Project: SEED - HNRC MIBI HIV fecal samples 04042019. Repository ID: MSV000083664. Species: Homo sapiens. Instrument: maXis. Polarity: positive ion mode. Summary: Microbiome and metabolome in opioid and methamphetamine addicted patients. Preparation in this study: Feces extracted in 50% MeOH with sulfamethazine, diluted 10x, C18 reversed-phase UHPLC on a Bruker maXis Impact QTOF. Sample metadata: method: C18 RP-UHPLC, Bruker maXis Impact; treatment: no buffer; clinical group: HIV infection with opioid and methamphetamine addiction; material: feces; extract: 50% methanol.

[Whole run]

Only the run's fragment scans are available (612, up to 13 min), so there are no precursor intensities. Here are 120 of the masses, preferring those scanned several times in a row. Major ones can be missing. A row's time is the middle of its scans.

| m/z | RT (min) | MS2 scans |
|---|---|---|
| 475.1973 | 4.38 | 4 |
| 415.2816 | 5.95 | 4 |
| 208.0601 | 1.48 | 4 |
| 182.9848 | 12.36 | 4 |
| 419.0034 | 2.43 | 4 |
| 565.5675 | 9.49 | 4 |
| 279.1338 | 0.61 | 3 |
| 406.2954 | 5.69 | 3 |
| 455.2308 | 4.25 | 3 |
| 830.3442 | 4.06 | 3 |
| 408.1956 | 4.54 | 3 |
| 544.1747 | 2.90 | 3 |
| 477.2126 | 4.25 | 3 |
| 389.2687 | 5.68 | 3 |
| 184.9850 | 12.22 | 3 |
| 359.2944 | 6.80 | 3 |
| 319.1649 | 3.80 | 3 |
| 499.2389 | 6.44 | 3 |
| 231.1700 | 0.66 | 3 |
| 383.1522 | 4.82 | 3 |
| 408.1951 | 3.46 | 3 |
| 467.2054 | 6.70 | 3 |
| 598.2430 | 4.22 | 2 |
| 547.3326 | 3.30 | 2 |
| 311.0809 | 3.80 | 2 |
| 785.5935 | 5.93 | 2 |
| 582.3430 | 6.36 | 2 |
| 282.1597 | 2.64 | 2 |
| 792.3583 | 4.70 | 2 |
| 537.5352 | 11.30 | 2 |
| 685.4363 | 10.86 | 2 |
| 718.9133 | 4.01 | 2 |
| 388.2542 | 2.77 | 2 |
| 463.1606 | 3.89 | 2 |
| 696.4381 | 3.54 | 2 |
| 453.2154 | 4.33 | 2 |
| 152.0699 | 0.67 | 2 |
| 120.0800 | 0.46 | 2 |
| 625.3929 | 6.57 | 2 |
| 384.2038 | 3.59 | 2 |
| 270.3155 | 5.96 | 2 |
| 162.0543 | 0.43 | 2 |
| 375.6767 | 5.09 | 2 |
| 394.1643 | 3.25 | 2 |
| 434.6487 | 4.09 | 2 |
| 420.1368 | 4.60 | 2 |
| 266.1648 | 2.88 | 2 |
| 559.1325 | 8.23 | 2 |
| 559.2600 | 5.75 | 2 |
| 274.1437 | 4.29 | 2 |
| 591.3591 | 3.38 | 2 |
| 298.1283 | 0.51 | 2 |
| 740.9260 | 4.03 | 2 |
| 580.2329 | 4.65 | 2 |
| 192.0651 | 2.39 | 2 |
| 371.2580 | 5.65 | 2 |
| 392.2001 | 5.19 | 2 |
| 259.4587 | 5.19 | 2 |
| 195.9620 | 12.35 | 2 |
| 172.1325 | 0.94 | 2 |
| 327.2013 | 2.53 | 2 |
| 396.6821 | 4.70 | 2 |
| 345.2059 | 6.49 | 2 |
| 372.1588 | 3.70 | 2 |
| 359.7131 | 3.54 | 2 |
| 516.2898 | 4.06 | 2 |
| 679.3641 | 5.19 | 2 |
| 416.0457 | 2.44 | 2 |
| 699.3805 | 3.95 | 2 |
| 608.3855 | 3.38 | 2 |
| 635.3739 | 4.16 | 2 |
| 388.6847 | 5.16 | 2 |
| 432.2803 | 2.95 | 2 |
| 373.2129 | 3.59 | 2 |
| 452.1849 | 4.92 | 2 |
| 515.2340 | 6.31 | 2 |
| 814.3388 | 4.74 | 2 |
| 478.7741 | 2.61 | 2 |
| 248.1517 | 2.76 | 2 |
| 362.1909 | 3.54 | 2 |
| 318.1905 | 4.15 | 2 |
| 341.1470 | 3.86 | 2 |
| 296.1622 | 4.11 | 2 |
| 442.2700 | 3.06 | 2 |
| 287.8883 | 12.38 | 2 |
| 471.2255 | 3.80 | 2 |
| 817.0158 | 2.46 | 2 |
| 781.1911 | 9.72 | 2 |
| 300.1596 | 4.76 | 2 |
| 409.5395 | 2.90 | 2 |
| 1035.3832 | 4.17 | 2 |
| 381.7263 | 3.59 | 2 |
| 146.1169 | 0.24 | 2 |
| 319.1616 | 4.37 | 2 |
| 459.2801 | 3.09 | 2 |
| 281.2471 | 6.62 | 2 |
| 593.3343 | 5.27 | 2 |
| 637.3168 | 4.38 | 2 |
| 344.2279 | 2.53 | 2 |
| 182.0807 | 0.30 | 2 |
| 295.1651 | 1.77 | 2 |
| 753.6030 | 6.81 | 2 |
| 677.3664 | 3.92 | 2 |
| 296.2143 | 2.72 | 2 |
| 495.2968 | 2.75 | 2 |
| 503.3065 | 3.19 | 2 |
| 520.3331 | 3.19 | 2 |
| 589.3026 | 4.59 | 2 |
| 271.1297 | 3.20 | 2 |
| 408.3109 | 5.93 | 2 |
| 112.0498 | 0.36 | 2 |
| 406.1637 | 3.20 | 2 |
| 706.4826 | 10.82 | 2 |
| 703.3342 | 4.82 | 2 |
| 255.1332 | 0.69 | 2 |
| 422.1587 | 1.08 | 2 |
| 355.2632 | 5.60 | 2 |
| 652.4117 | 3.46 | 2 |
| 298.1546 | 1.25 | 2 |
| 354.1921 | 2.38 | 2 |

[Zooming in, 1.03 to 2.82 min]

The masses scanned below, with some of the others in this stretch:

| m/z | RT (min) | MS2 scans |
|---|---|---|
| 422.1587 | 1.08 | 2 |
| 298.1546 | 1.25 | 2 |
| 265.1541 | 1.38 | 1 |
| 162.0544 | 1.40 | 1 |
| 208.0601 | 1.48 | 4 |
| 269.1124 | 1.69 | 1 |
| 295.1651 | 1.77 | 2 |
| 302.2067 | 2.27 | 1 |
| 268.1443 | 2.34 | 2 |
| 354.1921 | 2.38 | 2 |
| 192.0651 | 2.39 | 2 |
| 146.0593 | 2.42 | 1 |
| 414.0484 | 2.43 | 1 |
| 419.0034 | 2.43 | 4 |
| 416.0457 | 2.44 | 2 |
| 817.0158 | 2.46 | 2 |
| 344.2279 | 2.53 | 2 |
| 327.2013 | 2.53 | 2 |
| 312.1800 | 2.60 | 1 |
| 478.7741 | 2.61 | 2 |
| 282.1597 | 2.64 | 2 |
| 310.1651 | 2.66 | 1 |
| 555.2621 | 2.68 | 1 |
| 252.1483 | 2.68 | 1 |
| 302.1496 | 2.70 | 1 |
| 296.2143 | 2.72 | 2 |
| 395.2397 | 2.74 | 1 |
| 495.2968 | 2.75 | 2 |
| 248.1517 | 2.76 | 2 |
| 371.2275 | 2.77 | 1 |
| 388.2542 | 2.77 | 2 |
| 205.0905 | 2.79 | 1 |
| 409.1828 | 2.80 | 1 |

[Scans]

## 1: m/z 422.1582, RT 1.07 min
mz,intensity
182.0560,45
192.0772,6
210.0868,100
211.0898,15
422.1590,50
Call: Likely formula C19H24ClN5O4 ([M+H]+, ion C19H25ClN5O4+). Class: Diazinanes.
Possible structures for C19H24ClN5O4 [M+H]+ (probability): 0.50 O=c1n(CCCN2CCN(c3ccc(O)c(Cl)c3)CC2)nc2n1C=CC(O)C2O | 0.50 something else
Fragment ions: 192.0772 C8H15ClNO2+ | 210.0868 C9H12N3O3+ | 422.1590 C19H25ClN5O4+ (precursor)

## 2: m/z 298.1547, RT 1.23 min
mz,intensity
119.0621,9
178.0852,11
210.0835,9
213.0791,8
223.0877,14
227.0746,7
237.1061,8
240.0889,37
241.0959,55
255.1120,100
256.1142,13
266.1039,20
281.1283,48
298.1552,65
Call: Likely formula C17H19N3O2 ([M+H]+, ion C17H20N3O2+).
Fragment ions: 178.0852 C10H12NO2+ | 240.0889 C14H12N2O2+• | 241.0959 C14H13N2O2+ (C3H7N lost) | 255.1120 C15H15N2O2+ (C2H5N lost) | 266.1039 C16H14N2O2+• | 281.1283 C17H17N2O2+ (NH3 lost) | 298.1552 C17H20N3O2+ (precursor)

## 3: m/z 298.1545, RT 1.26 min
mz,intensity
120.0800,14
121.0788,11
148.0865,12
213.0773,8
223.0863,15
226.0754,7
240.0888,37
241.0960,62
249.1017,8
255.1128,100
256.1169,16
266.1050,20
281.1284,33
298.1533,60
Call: Likely formula C17H19N3O2 ([M+H]+, ion C17H20N3O2+).
Fragment ions: 120.0800 C8H10N+ | 148.0865 C8H10N3+ | 223.0863 C14H11N2O+ (C3H9NO lost) | 240.0888 C14H12N2O2+• | 241.0960 C14H13N2O2+ (C3H7N lost) | 249.1017 C16H13N2O+ | 255.1128 C15H15N2O2+ (C2H5N lost) | 266.1050 C16H14N2O2+• | 281.1284 C17H17N2O2+ (NH3 lost) | 298.1533 C17H20N3O2+ (precursor)

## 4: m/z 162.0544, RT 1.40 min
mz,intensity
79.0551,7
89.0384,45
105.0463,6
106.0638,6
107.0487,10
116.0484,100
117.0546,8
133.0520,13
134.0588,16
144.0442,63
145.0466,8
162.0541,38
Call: The ion is C9H8NO2+. Class: Quinolines and derivatives. Possibly formed in the source.
Fragment ions: 89.0384 C7H5+ (C2H3NO2 lost) | 106.0638 C7H8N+ (C2O2 lost) | 107.0487 C7H7O+ (C2HNO lost) | 116.0484 C8H6N+ (CH2O2 lost) | 133.0520 C8H7NO+• | 134.0588 C8H8NO+ (CO lost) | 144.0442 C9H6NO+ (H2O lost) | 162.0541 C9H8NO2+ (precursor)

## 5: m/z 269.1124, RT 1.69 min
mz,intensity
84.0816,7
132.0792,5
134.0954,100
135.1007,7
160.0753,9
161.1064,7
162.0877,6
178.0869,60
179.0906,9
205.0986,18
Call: Likely formula C12H16N2O5 ([M+H]+, ion C12H17N2O5+). Class: Carboxylic acids and derivatives.
Possible structures for C12H16N2O5 [M+H]+ (probability): 0.19 NC(CCCCn1c(C=O)ccc1C(=O)O)C(=O)O (in silico) | 0.81 something else
Fragment ions: 134.0954 C9H12N+ | 160.0753 C10H10NO+ | 161.1064 C10H13N2+

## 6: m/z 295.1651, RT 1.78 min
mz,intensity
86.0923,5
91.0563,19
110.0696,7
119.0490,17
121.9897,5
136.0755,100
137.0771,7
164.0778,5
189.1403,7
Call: Likely formula C15H22N2O4 ([M+H]+, ion C15H23N2O4+). This scan alone may not settle the call.
Fragment ions: 119.0490 C8H7O+ | 136.0755 C8H10NO+

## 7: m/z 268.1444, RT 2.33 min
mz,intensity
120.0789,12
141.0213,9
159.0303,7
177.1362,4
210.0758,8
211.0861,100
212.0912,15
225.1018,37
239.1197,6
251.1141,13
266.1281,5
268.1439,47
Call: Candidate ion formulas, none certain: C16H18N3O+, score 0.95. The first would be C16H17N3O as [M+H]+. Assuming C16H18N3O+: assigned ions: 225.1018 C14H13N2O+, 211.0861 C13H11N2O+.

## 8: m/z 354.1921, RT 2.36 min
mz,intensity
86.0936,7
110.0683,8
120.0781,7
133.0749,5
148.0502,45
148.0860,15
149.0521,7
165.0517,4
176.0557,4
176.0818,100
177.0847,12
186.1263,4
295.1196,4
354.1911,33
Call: Likely formula C19H23N5O2 ([M+H]+, ion C19H24N5O2+). Class: Diazinanes.
Possible structures for C19H23N5O2 [M+H]+ (probability): 0.09 O=c1n(CCCN2CCN(c3cccc(O)c3)CC2)nc2ccccn12 (in silico) | 0.04 O=c1n(CCCN2CCN(c3ccc(O)cc3)CC2)nc2ccccn12 (in silico) | 0.03 O=c1n(CCCN2CCN(c3ccccc3O)CC2)nc2ccccn12 (in silico) | 0.84 something else
Fragment ions: 133.0749 C8H9N2+ | 148.0502 C7H6N3O+ | 148.0860 C8H10N3+ | 176.0557 C7H6N5O+ | 176.0818 C9H10N3O+ | 186.1263 C13H16N+ | 354.1911 C19H24N5O2+ (precursor)

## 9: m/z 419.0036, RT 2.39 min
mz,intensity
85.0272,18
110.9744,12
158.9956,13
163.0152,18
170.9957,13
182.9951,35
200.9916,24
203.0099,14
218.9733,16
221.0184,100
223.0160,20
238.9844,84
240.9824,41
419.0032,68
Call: Small ions: 85.0272 C4H5O2+.

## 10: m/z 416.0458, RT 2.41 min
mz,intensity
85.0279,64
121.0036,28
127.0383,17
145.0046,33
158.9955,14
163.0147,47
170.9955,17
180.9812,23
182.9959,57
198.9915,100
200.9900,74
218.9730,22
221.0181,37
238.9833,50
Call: Small ions: 85.0279 C4H5O2+.

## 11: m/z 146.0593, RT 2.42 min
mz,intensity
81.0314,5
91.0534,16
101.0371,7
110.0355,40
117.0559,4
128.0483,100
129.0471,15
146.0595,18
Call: The ion is C9H8NO+. This scan alone may not settle the call.
Fragment ions: 91.0534 C7H7+ (C2HNO lost) | 101.0371 C8H5+ (CH3NO lost) | 128.0483 C9H6N+ (H2O lost) | 146.0595 C9H8NO+ (precursor)

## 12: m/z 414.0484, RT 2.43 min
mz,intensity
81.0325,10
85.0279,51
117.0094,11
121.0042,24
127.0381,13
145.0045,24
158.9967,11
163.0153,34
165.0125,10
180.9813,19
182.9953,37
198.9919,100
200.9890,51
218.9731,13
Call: Likely Sucralose, OCC1OC(OC2(CCl)OC(CCl)C(O)C2O)C(O)C(O)C1Cl or a close isomer (C12H19Cl3O8, [M+NH4]+). Class: Organooxygen compounds.
Possible structures for C12H19Cl3O8 [M+NH4]+ (probability): 0.19 Sucralose, OCC1OC(OC2(CCl)OC(CCl)C(O)C2O)C(O)C(O)C1Cl | 0.15 OCC1OC(CCl)(OC2OC(CCl)C(Cl)C(O)C2O)C(O)C1O | 0.15 OCC1(OC2OC(CCl)C(Cl)C(O)C2O)OC(CCl)C(O)C1O | 0.10 OC1C(CCl)OC(OC2(CCl)OC(CCl)C(O)C2O)C(O)C1O | 0.08 CC1(OC2OC(CO)C(Cl)C(O)C2O)OC(C(Cl)Cl)C(O)C1O | 0.33 something else
Fragment ions: 81.0325 C5H5O+ | 85.0279 C4H5O2+ | 117.0094 C5H6ClO+ | 121.0042 C4H6ClO2+ | 127.0381 C6H7O3+ | 145.0045 C6H6ClO2+ | 158.9967 C4H9Cl2O2+ | 163.0153 C6H8ClO3+ | 180.9813 C6H7Cl2O2+ | 198.9919 C6H9Cl2O3+

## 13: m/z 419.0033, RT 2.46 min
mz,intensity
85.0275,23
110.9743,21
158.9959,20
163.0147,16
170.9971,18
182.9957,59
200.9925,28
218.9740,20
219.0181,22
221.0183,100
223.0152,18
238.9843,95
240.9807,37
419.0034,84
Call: Elutes with scan 12, and the two masses fit one molecule, C12H19Cl3O8, as [M+NH4]+ there and [M+Na]+ here. Likely Sucralose, OCC1OC(OC2(CCl)OC(CCl)C(O)C2O)C(O)C(O)C1Cl or a close isomer (C12H19Cl3O8, [M+Na]+). Class: Organooxygen compounds.
Possible structures for C12H19Cl3O8 [M+Na]+ (probability): 0.31 Sucralose, OCC1OC(OC2(CCl)OC(CCl)C(O)C2O)C(O)C(O)C1Cl | 0.18 OC1C(CCl)OC(OC2(CCl)OC(CCl)C(O)C2O)C(O)C1O | 0.12 OCC1OC(CCl)(OC2OC(CCl)C(Cl)C(O)C2O)C(O)C1O | 0.11 OCC1(OC2OC(CCl)C(Cl)C(O)C2O)OC(CCl)C(O)C1O | 0.08 CC1(OC2OC(CO)C(Cl)C(O)C2O)OC(C(Cl)Cl)C(O)C1O | 0.20 something else
Fragment ions: 85.0275 C4H5O2+ | 200.9925 C6H7ClNaO4+ | 221.0183 C6H11ClNaO5+ | 223.0152 C11H8ClO3+ | 238.9843 C6H10Cl2NaO4+ | 240.9807 C11H7Cl2O2+ | 419.0034 C12H19Cl3NaO8+ (precursor)

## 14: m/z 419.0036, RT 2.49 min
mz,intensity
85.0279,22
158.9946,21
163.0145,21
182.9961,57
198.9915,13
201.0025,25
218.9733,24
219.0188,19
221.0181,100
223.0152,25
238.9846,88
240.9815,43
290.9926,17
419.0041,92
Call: Appears at about the same time as scan 12, and together they fit one molecule, C12H19Cl3O8, as [M+NH4]+ there and [M+Na]+ here. Likely Sucralose, OCC1OC(OC2(CCl)OC(CCl)C(O)C2O)C(O)C(O)C1Cl or a close isomer (C12H19Cl3O8, [M+Na]+). Class: Organooxygen compounds.
Possible structures for C12H19Cl3O8 [M+Na]+ (probability): 0.31 Sucralose, OCC1OC(OC2(CCl)OC(CCl)C(O)C2O)C(O)C(O)C1Cl | 0.18 OC1C(CCl)OC(OC2(CCl)OC(CCl)C(O)C2O)C(O)C1O | 0.12 OCC1OC(CCl)(OC2OC(CCl)C(Cl)C(O)C2O)C(O)C1O | 0.11 OCC1(OC2OC(CCl)C(Cl)C(O)C2O)OC(CCl)C(O)C1O | 0.08 CC1(OC2OC(CO)C(Cl)C(O)C2O)OC(C(Cl)Cl)C(O)C1O | 0.20 something else
Fragment ions: 85.0279 C4H5O2+ | 221.0181 C6H11ClNaO5+ | 223.0152 C11H8ClO3+ | 238.9846 C6H10Cl2NaO4+ | 240.9815 C11H7Cl2O2+ | 290.9926 C9H14Cl3O4+ | 419.0041 C12H19Cl3NaO8+ (precursor)

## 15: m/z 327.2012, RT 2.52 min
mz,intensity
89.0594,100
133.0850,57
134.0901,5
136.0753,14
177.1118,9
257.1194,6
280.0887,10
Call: [M+H]+ of C14H30O8: heptaethylene glycol, OCCOCCOCCOCCOCCOCCOCCO. Class: Organooxygen compounds. This scan alone may not settle the call.
Possible structures for C14H30O8 [M+H]+ (probability): 0.92 heptaethylene glycol, OCCOCCOCCOCCOCCOCCOCCO | 0.08 something else
Fragment ions: 89.0594 C4H9O2+ (piece *CCOCCO) | 133.0850 C6H13O3+ (piece *CCOCCOCCO) | 177.1118 C8H17O4+ (piece *CCOCCOCCOCCO)

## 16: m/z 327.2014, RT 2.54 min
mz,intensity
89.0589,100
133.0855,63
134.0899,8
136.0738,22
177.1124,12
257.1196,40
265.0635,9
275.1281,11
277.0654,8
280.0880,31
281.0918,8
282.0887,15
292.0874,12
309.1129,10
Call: [M+H]+ of C14H30O8: heptaethylene glycol, OCCOCCOCCOCCOCCOCCOCCO. Class: Organooxygen compounds.
Possible structures for C14H30O8 [M+H]+ (probability): 1.00 heptaethylene glycol, OCCOCCOCCOCCOCCOCCOCCO | 0.00 something else
Fragment ions: 89.0589 C4H9O2+ (piece *CCOCCO) | 133.0855 C6H13O3+ (piece *CCOCCOCCO)

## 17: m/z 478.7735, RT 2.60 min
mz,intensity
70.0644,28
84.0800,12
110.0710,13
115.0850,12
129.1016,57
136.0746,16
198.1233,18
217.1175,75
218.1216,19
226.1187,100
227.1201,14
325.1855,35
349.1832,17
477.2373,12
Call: Small ions: 84.0800 C5H10N+, 70.0644 C4H8N+. Possible markers: 70.0644 (proline immonium).

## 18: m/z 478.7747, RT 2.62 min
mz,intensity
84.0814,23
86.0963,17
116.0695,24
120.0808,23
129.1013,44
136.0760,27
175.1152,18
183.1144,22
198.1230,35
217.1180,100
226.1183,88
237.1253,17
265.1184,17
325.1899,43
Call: Small ions: 120.0808 C8H10N+, 116.0695 C5H10NO2+, 86.0963 C5H12N+. Possible markers: 120.0808 (phenylalanine immonium), 86.0963 (leucine or isoleucine immonium).

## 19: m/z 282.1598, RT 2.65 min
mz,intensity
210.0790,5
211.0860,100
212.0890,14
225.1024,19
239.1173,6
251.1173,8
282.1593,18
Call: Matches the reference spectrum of 8-Hydroxy Mirtazapine. Formula C17H19N3O, ion [M+H]+, structure CN1CCN2c3ncc(O)cc3Cc3ccccc3C2C1.
Fragment ions: 211.0860 C13H11N2O+ (C4H9N lost) | 225.1024 C14H13N2O+ (C3H7N lost) | 239.1173 C15H15N2O+ (C2H5N lost) | 251.1173 C16H15N2O+ (CH5N lost) | 282.1593 C17H20N3O+ (precursor)

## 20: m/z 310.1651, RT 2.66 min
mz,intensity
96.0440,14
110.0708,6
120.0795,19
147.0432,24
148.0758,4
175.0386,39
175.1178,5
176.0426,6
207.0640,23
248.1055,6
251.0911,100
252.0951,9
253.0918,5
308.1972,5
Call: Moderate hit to Sinapine, COc1cc(C=CC(=O)OCC[N+](C)(C)C)cc(OC)c1O; C16H24NO5 as [M]+. The formula is firmer than the structure.
Fragment ions: 147.0432 C9H7O2+ | 207.0640 C11H11O4+ | 251.0911 C13H15O5+ (C3H9N lost)

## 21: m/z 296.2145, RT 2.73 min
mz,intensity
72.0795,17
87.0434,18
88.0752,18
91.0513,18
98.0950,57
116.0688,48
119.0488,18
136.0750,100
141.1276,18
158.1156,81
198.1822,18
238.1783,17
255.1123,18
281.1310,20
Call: Small ions: 88.0752 C4H10NO+, 87.0434 C4H7O2+.

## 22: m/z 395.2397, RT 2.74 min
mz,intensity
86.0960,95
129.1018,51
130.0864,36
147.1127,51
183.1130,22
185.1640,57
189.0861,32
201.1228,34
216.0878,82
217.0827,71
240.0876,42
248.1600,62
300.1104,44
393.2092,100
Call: Small ions: 130.0864 C6H12NO2+, 129.1018 C6H13N2O+, 86.0960 C5H12N+. Possible markers: 86.0960 (leucine or isoleucine immonium).

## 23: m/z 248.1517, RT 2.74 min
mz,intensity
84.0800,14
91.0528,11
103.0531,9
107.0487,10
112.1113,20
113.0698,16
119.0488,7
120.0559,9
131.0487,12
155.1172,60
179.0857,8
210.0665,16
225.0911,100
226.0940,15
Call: Small ions: 155.1172 C8H15N2O+, 113.0698 C5H9N2O+, 112.1113 C7H14N+, 84.0800 C5H10N+.

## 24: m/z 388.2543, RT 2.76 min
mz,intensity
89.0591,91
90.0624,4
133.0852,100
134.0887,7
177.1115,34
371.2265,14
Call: [M+NH4]+ of C16H34O9, probably Octaethylene glycol, OCCOCCOCCOCCOCCOCCOCCOCCO. Class: Organooxygen compounds.
Possible structures for C16H34O9 [M+NH4]+ (probability): 0.89 Octaethylene glycol, OCCOCCOCCOCCOCCOCCOCCOCCO | 0.11 something else
Fragment ions: 89.0591 C4H9O2+ (piece *CCOCCO) | 133.0852 C6H13O3+ (piece *CCOCCOCCO) | 177.1115 C8H17O4+ (piece *CCOCCOCCOCCO) | 371.2265 C16H35O9+ (NH3 lost)

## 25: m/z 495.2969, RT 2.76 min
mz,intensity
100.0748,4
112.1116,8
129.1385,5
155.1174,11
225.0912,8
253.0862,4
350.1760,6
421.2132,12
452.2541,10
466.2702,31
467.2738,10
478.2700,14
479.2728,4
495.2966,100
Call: Likely formula C28H38N4O4 ([M+H]+, ion C28H39N4O4+). Class: Macrolactams.
Possible structures for C28H38N4O4 [M+H]+ (probability): 0.17 O=C1CC2NCCCNCCCCN(CCCN1)C(=O)CCc1ccc(O)c(c1)Oc1ccc2cc1 (in silico) | 0.83 something else
Fragment ions: 100.0748 C5H10NO+ | 112.1116 C7H14N+ | 129.1385 C7H17N2+ | 155.1174 C8H15N2O+ | 225.0912 C15H13O2+ | 253.0862 C16H13O3+ | 350.1760 C25H22N2+• | 452.2541 C26H34N3O4+ (C2H5N lost) | 466.2702 C27H36N3O4+ (CH3N lost) | 478.2700 C28H36N3O4+ (NH3 lost) | 495.2966 C28H39N4O4+ (precursor)

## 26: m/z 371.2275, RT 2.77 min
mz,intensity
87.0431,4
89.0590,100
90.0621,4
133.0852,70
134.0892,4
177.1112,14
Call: Appears at about the same time as scan 24, and the two masses fit one molecule, C16H34O9, as [M+NH4]+ there and [M+H]+ here. [M+H]+ of C16H34O9: Octaethylene glycol, OCCOCCOCCOCCOCCOCCOCCOCCO. Class: Organooxygen compounds.
Possible structures for C16H34O9 [M+H]+ (probability): 0.92 Octaethylene glycol, OCCOCCOCCOCCOCCOCCOCCOCCO | 0.08 something else
Fragment ions: 87.0431 C4H7O2+ | 89.0590 C4H9O2+ (piece *CCOCCO) | 133.0852 C6H13O3+ (piece *CCOCCOCCO) | 177.1112 C8H17O4+ (piece *CCOCCOCCOCCO)

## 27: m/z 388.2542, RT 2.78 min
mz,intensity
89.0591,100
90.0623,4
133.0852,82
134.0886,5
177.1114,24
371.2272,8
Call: [M+NH4]+ of C16H34O9: Octaethylene glycol, OCCOCCOCCOCCOCCOCCOCCOCCO.
Possible structures for C16H34O9 [M+NH4]+ (probability): 0.90 Octaethylene glycol, OCCOCCOCCOCCOCCOCCOCCOCCO | 0.10 something else
Fragment ions: 89.0591 C4H9O2+ (piece *CCOCCO) | 133.0852 C6H13O3+ (piece *CCOCCOCCO) | 177.1114 C8H17O4+ (piece *CCOCCOCCOCCO) | 371.2272 C16H35O9+ (NH3 lost)

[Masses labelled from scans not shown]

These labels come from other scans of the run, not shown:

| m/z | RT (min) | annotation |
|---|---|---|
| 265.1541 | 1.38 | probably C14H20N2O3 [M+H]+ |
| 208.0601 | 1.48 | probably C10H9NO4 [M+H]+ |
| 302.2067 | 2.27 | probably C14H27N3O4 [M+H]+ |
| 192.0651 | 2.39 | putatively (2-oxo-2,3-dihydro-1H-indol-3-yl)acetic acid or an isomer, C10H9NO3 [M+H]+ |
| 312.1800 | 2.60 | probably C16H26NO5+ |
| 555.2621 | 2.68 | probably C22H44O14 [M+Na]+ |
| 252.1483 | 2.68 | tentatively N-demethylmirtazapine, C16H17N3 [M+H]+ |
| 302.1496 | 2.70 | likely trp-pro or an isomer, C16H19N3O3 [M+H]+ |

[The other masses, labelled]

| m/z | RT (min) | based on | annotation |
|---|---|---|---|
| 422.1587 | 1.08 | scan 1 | probably C19H24ClN5O4 [M+H]+ |
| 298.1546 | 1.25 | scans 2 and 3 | probably C17H19N3O2 [M+H]+ |
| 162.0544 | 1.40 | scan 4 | C9H8NO2+ |
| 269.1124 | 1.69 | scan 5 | probably C12H16N2O5 [M+H]+ |
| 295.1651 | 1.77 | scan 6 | probably C15H22N2O4 [M+H]+ |
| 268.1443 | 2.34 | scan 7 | not assigned |
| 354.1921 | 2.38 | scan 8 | probably C19H23N5O2 [M+H]+ |
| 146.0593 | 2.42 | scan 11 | probably C9H8NO+ |
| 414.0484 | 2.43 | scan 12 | likely Sucralose or an isomer, C12H19Cl3O8 [M+NH4]+ |
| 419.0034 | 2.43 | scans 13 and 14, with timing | probably [M+Na]+ of the molecule that gives 414.0484 (likely Sucralose or an isomer) |
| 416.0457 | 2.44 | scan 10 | not assigned |
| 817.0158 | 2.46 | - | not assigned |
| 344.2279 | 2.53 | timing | probably [M+NH4]+ of the molecule that gives 327.2013 (likely heptaethylene glycol), usually a lab contaminant |
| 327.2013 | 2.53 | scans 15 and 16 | likely heptaethylene glycol, C14H30O8 [M+H]+, usually a lab contaminant |
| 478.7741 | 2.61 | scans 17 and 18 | not assigned |
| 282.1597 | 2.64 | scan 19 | putatively 8-Hydroxy Mirtazapine, C17H19N3O [M+H]+ |
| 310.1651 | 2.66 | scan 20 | tentatively Sinapine or an isomer, C16H24NO5 [M]+ |
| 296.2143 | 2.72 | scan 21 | not assigned |
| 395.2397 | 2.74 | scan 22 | not assigned |
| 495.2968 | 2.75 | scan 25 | probably C28H38N4O4 [M+H]+ |
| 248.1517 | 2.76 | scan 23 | not assigned |
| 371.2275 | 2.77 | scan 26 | Octaethylene glycol, C16H34O9 [M+H]+, usually a lab contaminant |
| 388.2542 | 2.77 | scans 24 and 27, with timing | probably [M+NH4]+ of the molecule that gives 371.2275 (Octaethylene glycol), usually a lab contaminant |
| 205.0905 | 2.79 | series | likely an ethoxylated polymer, one of a series 44.026 Da apart in neutral mass |
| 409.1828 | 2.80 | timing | probably [M+K]+ of the molecule that gives 371.2275 (Octaethylene glycol), usually a lab contaminant |

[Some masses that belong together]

- At 2.43 min, 2 masses probably come from one molecule, likely Sucralose or an isomer (C12H19Cl3O8): 414.0484 [M+NH4]+ and 419.0034 [M+Na]+.
- At 2.53 min, 2 masses probably come from one molecule, likely heptaethylene glycol (C14H30O8), usually a lab contaminant: 327.2013 [M+H]+ and 344.2279 [M+NH4]+.
- At 2.77 min, 3 masses probably come from one molecule, Octaethylene glycol (C16H34O9), usually a lab contaminant: 371.2275 [M+H]+, 388.2542 [M+NH4]+ and 409.1828 [M+K]+.